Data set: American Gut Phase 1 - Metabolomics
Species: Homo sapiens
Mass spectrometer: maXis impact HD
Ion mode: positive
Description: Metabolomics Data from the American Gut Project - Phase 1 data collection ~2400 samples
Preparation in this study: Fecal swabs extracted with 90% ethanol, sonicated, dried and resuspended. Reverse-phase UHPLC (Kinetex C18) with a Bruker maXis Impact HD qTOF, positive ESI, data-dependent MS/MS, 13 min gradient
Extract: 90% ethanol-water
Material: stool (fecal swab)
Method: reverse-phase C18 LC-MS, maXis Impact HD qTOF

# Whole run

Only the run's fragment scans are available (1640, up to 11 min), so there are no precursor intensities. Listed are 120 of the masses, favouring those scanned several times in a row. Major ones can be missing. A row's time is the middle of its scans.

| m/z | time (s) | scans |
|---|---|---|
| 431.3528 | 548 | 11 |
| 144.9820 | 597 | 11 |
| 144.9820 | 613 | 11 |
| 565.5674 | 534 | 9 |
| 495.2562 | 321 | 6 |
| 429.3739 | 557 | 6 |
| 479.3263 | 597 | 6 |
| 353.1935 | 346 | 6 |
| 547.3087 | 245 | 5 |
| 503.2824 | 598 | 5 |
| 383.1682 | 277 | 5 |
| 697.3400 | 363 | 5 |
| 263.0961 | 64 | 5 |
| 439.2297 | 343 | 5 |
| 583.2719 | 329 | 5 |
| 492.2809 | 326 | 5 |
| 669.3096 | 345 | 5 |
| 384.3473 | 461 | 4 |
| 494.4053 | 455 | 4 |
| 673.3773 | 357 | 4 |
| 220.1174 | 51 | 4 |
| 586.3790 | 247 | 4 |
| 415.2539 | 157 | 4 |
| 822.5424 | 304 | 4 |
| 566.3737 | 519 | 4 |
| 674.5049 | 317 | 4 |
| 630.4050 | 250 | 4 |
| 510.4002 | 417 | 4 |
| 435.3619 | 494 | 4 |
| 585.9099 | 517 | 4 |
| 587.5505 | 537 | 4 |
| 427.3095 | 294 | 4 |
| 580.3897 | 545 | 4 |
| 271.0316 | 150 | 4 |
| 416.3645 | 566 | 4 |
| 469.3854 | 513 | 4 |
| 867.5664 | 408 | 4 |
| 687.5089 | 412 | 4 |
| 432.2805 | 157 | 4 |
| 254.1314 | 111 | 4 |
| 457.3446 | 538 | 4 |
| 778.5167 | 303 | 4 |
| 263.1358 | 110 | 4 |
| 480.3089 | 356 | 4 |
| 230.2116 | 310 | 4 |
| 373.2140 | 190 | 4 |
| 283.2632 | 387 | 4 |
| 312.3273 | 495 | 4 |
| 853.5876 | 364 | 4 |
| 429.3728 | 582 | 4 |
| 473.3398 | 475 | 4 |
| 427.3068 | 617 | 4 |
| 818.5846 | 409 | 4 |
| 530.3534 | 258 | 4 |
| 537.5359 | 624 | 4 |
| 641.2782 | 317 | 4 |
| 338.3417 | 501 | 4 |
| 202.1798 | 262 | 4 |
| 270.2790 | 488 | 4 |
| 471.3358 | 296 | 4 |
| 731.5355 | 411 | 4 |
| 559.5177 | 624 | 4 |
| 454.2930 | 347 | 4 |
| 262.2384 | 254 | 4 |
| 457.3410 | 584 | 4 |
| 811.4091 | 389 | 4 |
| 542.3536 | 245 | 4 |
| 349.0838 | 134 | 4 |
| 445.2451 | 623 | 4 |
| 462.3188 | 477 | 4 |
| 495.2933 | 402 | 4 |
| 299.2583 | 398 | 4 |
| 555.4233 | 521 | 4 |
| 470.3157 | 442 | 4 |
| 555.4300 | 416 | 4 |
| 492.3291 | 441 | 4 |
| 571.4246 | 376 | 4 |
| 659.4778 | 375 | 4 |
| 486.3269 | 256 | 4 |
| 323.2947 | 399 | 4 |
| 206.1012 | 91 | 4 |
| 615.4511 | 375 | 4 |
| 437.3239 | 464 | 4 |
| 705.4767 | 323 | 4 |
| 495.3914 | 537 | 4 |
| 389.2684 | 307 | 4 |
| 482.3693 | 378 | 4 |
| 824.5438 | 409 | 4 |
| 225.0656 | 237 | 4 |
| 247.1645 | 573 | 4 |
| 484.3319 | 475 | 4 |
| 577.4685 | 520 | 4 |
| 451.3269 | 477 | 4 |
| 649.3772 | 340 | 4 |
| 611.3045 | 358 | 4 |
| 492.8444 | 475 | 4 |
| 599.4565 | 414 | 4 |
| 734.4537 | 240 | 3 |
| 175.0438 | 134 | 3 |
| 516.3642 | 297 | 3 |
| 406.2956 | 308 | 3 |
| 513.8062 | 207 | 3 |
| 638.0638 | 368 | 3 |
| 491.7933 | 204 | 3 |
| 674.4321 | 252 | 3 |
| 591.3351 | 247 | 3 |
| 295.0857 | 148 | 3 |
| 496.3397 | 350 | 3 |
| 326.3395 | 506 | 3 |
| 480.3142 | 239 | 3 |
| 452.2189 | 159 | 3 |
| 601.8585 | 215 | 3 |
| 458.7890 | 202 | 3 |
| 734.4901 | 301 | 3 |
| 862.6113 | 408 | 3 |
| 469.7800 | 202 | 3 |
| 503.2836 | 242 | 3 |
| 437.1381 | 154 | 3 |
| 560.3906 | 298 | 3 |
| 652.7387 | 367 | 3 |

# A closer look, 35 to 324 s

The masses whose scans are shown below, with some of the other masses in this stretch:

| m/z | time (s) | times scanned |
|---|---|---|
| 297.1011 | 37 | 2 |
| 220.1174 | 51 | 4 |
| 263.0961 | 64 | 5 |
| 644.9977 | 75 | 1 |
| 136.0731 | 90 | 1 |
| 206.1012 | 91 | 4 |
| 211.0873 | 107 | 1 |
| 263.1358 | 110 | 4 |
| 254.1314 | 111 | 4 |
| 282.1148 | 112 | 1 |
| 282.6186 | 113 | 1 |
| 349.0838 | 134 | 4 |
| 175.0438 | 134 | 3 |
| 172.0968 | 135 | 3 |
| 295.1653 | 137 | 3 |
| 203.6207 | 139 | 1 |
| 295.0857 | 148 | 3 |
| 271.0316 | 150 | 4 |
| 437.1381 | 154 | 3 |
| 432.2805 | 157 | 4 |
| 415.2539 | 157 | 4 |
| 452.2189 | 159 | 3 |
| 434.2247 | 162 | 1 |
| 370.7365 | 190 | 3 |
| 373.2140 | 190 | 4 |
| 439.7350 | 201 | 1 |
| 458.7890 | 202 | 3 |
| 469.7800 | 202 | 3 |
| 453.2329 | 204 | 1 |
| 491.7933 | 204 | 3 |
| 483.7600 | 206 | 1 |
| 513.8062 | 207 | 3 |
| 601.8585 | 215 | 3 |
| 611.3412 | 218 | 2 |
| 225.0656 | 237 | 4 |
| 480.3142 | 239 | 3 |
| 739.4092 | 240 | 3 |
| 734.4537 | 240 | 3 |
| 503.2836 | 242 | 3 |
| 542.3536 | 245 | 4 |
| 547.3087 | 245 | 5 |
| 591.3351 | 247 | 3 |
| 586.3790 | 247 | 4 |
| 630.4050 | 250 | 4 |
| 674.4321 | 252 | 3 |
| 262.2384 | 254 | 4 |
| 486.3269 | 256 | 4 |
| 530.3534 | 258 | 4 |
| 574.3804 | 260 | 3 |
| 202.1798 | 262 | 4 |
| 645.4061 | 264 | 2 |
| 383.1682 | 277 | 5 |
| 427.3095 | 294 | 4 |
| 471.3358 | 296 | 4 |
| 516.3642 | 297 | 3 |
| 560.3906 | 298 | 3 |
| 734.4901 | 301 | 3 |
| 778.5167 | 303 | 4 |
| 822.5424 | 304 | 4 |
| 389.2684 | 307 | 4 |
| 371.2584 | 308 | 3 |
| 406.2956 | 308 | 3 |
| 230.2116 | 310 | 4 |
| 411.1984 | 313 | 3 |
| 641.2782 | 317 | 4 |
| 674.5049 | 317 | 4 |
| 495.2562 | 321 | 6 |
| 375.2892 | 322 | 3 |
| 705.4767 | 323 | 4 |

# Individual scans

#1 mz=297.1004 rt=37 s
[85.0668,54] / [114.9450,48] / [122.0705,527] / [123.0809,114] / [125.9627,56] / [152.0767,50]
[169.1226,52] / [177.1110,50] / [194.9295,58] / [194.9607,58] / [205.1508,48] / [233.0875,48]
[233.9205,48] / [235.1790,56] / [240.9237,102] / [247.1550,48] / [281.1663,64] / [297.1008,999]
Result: By mass alone: 169.1226 C10H17O2+, 123.0809 C8H11O+, 122.0705 C6H8N3+.

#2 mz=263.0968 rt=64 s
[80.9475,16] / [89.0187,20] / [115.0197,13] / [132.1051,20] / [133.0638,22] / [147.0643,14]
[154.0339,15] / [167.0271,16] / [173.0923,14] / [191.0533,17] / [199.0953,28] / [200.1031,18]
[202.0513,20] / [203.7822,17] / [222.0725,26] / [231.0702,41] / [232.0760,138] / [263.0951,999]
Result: C12H14N4OS, seen as [M+H]+; assigned to Thiochrome, CC1=C(CCO)SC2=Nc3nc(C)ncc3CN21. (p = 1.00).
Possible structures for C12H14N4OS [M+H]+ (probability):
  Thiochrome, CC1=C(CCO)SC2=Nc3nc(C)ncc3CN21: 100%
  none of these: 0%
Assigned peaks:
  133.0638 C9H9O+
  167.0271 C7H7N2OS+
  231.0702 C11H11N4S+
  232.0760 C11H12N4S+•
  263.0951 C12H15N4OS+ precursor

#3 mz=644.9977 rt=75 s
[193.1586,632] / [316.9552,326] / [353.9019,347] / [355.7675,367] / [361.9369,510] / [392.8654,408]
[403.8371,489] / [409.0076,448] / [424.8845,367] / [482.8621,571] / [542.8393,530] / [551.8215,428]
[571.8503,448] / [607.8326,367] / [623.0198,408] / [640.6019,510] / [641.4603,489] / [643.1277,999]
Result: Reads as inorganic or metal-containing ion. (p = 0.65)

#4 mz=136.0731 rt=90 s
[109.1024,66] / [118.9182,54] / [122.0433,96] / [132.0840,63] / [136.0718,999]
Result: Best ion formula, uncertain: C6H11NNaO+.

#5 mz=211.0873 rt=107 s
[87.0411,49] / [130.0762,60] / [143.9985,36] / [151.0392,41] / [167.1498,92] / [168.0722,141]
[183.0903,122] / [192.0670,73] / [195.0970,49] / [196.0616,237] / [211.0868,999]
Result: Tentatively Pyocyanin, C[n+]1c2ccccc2nc2c([O-])cccc21 (C13H10N2O, [M+H]+).

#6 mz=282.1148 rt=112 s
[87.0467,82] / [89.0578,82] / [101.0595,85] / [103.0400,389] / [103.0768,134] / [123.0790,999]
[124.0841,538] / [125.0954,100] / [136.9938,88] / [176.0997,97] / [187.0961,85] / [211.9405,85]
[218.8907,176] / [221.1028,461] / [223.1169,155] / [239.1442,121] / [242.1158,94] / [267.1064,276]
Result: No confident match or formula.

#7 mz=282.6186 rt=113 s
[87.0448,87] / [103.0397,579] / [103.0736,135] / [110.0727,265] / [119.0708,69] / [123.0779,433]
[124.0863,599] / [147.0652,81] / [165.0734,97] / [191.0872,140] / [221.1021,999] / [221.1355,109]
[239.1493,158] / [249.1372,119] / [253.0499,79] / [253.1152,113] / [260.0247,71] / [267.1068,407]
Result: No confident match or formula.

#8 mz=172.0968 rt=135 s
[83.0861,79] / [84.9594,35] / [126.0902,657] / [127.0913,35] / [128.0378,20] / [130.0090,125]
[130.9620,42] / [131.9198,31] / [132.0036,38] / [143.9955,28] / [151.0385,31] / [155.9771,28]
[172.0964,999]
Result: C8H14NO3+; most likely C8H13NO3 as [M+H]+. No structure assigned. (p = 0.76).
Possible structures for C8H13NO3 [M+H]+ (probability):
  Levetiracetam acid, CCC(C(=O)O)N1CCCC1=O: 6%
  8-oxoazocane-2-carboxylic acid, O=C1CCCCCC(C(=O)O)N1: 4%
  none of these: 90%
Assigned peaks:
  83.0861 C6H11+
  126.0902 C7H12NO+
  172.0964 C8H14NO3+ precursor

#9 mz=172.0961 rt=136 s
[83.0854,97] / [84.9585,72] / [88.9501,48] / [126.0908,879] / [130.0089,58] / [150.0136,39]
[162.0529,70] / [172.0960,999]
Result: C8H14NO3+; most likely C8H13NO3 as [M+H]+. No structure assigned. (p = 0.96). Likely class: Carboxylic acids and derivatives.
Possible structures for C8H13NO3 [M+H]+ (probability):
  Levetiracetam acid, CCC(C(=O)O)N1CCCC1=O: 7%
  CC1(C)CC(=O)NC(C(=O)O)C1 (in silico): 3%
  none of these: 90%
Assigned peaks:
  83.0854 C6H11+
  126.0908 C7H12NO+
  172.0960 C8H14NO3+ precursor

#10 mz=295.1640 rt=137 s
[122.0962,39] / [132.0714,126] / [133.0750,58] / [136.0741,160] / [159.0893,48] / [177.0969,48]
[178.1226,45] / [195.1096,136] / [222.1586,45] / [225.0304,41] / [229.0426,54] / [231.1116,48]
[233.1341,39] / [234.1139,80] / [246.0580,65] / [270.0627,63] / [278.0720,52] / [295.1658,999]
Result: The ion is C15H23N2O4+. This scan alone may not settle the call.

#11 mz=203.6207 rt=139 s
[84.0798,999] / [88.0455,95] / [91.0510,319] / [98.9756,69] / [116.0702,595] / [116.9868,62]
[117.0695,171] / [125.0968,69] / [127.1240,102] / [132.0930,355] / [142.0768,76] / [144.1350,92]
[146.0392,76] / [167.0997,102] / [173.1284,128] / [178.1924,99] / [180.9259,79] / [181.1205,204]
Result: No annotation.

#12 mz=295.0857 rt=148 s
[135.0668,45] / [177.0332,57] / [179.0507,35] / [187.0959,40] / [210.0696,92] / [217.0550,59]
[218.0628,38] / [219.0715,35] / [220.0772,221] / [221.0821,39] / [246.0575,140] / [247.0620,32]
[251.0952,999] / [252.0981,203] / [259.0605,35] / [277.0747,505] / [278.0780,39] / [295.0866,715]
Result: C12H15N4O3S+; most likely C12H14N4O3S as [M+H]+. No structure assigned. (p = 0.92).
Assigned peaks:
  135.0668 C6H7N4+
  177.0332 C5H9N2O3S+
  210.0696 C9H12N3OS+
  246.0575 C11H10N4OS+•
  251.0952 C11H15N4OS+
  277.0747 C12H13N4O2S+
  295.0866 C12H15N4O3S+ precursor

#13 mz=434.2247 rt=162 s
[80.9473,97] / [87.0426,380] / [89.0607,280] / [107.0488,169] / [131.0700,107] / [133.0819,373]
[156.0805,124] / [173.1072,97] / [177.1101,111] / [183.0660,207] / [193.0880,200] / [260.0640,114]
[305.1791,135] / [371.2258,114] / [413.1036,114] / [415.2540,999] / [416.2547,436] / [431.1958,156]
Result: By mass alone: 156.0805 C11H10N+.

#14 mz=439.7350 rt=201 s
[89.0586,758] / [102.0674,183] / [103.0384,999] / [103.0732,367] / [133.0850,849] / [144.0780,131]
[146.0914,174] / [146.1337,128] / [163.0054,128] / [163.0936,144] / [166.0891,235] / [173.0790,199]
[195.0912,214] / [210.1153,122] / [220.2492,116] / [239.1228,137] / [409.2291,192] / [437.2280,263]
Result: By mass alone: 146.0914 C5H12N3O2+, 103.0384 C4H7O3+, 89.0586 C4H9O2+.

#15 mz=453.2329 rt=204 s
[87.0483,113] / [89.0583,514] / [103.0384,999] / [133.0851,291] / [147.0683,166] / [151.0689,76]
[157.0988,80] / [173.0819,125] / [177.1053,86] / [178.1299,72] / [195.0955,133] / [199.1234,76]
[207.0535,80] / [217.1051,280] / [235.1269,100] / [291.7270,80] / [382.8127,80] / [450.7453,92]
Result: Best ion formula, uncertain: C20H37O11+. This scan alone may not settle the call.

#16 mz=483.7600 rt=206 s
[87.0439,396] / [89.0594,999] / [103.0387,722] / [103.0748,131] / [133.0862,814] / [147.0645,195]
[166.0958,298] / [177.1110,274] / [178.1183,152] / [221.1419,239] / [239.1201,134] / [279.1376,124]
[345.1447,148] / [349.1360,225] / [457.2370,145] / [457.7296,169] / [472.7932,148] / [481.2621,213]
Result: By mass alone: 133.0862 C6H13O3+, 103.0387 C4H7O3+, 89.0594 C4H9O2+, 87.0439 C4H7O2+.

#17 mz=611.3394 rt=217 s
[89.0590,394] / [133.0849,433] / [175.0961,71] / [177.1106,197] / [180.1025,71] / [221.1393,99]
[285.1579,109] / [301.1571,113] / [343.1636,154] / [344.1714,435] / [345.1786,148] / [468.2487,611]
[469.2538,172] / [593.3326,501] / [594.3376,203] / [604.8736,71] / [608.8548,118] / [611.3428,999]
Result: C33H47N4O7+; most likely C33H46N4O7 as [M+H]+. No structure assigned. (p = 0.91).
Assigned peaks:
  175.0961 C8H15O4+
  180.1025 C10H14NO2+
  285.1579 C17H21N2O2+
  301.1571 C22H21O+
  343.1636 C19H23N2O4+
  344.1714 C16H26NO7+
  345.1786 C19H25N2O4+
  468.2487 C26H34N3O5+
  593.3326 C33H45N4O6+
  611.3428 C33H47N4O7+ precursor

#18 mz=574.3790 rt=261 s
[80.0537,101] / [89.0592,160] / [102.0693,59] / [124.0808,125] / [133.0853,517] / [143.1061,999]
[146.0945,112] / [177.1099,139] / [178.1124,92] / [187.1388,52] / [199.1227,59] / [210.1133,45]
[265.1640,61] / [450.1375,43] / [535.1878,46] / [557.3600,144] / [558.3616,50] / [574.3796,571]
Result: The ion is C26H56NO12+. (p = 0.94).
Assigned peaks:
  89.0592 C4H9O2+
  133.0853 C6H13O3+
  143.1061 C8H15O2+
  210.1133 C11H16NO3+
  265.1640 C12H25O6+
  574.3796 C26H56NO12+ precursor

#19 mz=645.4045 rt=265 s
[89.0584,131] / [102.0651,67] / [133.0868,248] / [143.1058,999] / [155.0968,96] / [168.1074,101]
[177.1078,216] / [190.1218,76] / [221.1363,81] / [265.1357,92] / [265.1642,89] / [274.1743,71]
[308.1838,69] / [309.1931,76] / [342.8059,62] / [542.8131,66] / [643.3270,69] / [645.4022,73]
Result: The ion is C30H61O14+. (p = 0.95).
Assigned peaks:
  143.1058 C8H15O2+
  265.1642 C12H25O6+
  645.4022 C30H61O14+ precursor

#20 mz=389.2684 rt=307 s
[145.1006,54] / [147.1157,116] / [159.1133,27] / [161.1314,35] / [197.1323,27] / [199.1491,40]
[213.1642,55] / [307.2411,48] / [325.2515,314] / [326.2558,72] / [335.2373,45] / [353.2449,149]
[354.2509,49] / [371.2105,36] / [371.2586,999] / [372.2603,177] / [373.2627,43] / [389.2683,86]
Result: The ion is C24H37O4+. Possibly formed in the source. (p = 1.00).
Assigned peaks:
  145.1006 C11H13+
  147.1157 C11H15+
  213.1642 C16H21+
  307.2411 C23H31+
  325.2515 C23H33O+
  335.2373 C24H31O+
  353.2449 C24H33O2+
  371.2586 C24H35O3+
  389.2683 C24H37O4+ precursor

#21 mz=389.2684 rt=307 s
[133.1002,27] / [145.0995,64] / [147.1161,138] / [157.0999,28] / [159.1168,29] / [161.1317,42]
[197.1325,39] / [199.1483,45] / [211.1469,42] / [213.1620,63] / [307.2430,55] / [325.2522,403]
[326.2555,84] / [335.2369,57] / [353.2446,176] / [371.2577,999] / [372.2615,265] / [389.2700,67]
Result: The ion is C24H37O4+. (p = 1.00).
Assigned peaks:
  147.1161 C11H15+
  161.1317 C12H17+
  199.1483 C15H19+
  211.1469 C16H19+
  213.1620 C16H21+
  307.2430 C23H31+
  325.2522 C23H33O+
  335.2369 C24H31O+
  371.2577 C24H35O3+
  389.2700 C24H37O4+ precursor

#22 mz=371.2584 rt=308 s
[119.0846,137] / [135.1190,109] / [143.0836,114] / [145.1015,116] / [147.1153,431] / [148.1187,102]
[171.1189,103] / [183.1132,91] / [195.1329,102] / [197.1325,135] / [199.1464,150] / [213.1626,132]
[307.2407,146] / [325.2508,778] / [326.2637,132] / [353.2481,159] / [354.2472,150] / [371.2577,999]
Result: The ion is C24H35O3+. (p = 1.00).
Assigned peaks:
  119.0846 C9H11+
  145.1015 C11H13+
  197.1325 C15H17+
  213.1626 C16H21+
  307.2407 C23H31+
  325.2508 C23H33O+
  353.2481 C24H33O2+
  371.2577 C24H35O3+ precursor

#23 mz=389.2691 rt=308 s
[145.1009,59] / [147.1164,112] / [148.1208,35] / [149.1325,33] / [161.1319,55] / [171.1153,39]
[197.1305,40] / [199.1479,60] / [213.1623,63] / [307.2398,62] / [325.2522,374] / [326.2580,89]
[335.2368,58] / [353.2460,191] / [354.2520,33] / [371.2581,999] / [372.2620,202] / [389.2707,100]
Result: The ion is C24H37O4+. (p = 1.00).
Assigned peaks:
  145.1009 C11H13+
  147.1164 C11H15+
  161.1319 C12H17+
  199.1479 C15H19+
  213.1623 C16H21+
  307.2398 C23H31+
  325.2522 C23H33O+
  335.2368 C24H31O+
  353.2460 C24H33O2+
  371.2581 C24H35O3+
  389.2707 C24H37O4+ precursor

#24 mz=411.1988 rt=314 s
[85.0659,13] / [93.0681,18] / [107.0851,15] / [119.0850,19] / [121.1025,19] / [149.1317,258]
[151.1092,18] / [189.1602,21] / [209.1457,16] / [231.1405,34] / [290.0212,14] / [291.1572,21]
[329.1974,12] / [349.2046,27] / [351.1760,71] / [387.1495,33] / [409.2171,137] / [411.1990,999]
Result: C19H32NaO8+; most likely C19H32O8 as [M+Na]+. No structure assigned. (p = 0.94).
Assigned peaks:
  107.0851 C8H11+
  119.0850 C9H11+
  149.1317 C11H17+
  151.1092 C8H16NaO+
  351.1760 C17H28NaO6+
  411.1990 C19H32NaO8+ precursor

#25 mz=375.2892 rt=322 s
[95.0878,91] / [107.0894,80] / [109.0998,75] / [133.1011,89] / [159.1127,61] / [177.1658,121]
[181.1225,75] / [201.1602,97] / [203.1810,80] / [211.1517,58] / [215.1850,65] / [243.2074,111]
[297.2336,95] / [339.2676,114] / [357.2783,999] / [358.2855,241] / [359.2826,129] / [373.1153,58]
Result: The ion is C24H39O3+. (p = 1.00).
Assigned peaks:
  133.1011 C10H13+
  181.1225 C11H17O2+
  339.2676 C24H35O+
  357.2783 C24H37O2+
  358.2855 C24H38O2+•

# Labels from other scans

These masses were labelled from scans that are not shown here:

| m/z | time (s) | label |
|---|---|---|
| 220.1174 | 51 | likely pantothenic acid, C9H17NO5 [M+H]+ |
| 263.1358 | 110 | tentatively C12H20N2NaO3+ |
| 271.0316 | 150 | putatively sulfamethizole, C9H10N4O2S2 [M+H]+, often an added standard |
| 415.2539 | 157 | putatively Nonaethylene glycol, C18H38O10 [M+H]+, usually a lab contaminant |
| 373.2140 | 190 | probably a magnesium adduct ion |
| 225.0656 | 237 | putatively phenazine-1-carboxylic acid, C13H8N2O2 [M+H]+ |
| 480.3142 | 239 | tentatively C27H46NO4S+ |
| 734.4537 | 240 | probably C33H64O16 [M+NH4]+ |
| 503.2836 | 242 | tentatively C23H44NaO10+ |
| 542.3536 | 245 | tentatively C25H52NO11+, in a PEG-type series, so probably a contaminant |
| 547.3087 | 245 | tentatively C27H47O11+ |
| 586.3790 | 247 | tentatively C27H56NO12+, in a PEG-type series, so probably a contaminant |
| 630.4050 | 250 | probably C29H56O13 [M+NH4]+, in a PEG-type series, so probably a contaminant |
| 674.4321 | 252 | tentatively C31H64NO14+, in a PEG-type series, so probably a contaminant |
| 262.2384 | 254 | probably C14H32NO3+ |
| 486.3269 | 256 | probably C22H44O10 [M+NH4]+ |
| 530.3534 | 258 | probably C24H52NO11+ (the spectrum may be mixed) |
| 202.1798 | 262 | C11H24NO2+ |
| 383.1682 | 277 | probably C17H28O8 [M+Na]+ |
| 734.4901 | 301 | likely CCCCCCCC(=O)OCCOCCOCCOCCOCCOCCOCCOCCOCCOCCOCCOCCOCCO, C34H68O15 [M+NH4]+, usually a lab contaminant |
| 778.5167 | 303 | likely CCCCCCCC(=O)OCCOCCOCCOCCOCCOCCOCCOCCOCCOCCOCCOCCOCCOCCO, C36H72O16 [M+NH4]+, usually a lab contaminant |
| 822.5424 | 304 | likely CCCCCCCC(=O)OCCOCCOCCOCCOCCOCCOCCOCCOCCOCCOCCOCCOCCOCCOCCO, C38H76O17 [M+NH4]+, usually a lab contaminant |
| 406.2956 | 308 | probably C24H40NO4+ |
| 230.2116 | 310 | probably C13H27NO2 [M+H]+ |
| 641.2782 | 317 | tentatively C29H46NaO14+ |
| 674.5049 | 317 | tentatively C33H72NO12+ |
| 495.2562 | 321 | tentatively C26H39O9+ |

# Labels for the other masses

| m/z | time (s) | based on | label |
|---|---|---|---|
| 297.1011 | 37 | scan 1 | unassigned |
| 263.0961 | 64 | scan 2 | Thiochrome, C12H14N4OS [M+H]+ |
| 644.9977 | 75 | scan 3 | probably an inorganic or metal-containing ion |
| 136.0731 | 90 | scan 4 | tentatively C6H11NNaO+ |
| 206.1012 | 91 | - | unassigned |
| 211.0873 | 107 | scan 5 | tentatively Pyocyanin, C13H10N2O [M+H]+ |
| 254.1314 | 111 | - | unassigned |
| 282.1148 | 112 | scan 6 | unassigned |
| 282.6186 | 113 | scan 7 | unassigned |
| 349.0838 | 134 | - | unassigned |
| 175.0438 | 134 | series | likely an ethoxylated polymer, in a series 44.026 Da apart in neutral mass |
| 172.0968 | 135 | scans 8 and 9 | probably C8H13NO3 [M+H]+ |
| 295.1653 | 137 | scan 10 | probably C15H23N2O4+ |
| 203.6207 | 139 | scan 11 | unassigned |
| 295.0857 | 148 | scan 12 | probably C12H14N4O3S [M+H]+ |
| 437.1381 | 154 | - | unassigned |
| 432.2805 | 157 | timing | probably [M+NH4]+ of the molecule that gives 415.2539 (putatively Nonaethylene glycol), usually a lab contaminant |
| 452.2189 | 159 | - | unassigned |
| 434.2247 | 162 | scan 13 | unassigned |
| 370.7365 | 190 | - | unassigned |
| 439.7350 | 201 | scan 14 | unassigned |
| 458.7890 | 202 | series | likely an ethoxylated polymer, in a series 44.026 Da apart in neutral mass |
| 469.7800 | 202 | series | likely an ethoxylated polymer, in a series 44.026 Da apart in neutral mass |
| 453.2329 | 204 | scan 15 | tentatively C20H37O11+ |
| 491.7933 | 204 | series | likely an ethoxylated polymer, in a series 44.026 Da apart in neutral mass |
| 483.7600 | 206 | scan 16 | unassigned |
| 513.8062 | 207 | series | likely an ethoxylated polymer, in a series 44.026 Da apart in neutral mass |
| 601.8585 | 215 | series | likely an ethoxylated polymer, in a series 44.026 Da apart in neutral mass |
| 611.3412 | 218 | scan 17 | probably C33H46N4O7 [M+H]+ |
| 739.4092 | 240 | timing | probably [M+Na]+ of the molecule that gives 734.4537 (C33H64O16) |
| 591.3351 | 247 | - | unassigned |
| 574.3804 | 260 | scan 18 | C26H56NO12+ |
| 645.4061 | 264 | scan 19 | C30H61O14+, in a PEG-type series, so probably a contaminant |
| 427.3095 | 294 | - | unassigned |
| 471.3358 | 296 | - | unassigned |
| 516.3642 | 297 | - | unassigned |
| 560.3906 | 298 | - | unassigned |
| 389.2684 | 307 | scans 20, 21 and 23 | C24H37O4+ |
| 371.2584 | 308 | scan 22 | C24H35O3+ |
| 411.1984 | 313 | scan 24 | probably C19H32O8 [M+Na]+ |
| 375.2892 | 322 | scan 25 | C24H39O3+ |
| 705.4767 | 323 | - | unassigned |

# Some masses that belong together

- At 157 s, 2 masses probably come from one molecule, putatively Nonaethylene glycol (C18H38O10), usually a lab contaminant: 415.2539 [M+H]+ and 432.2805 [M+NH4]+.
- At 240 s, 2 masses probably come from one molecule, C33H64O16: 734.4537 [M+NH4]+ and 739.4092 [M+Na]+.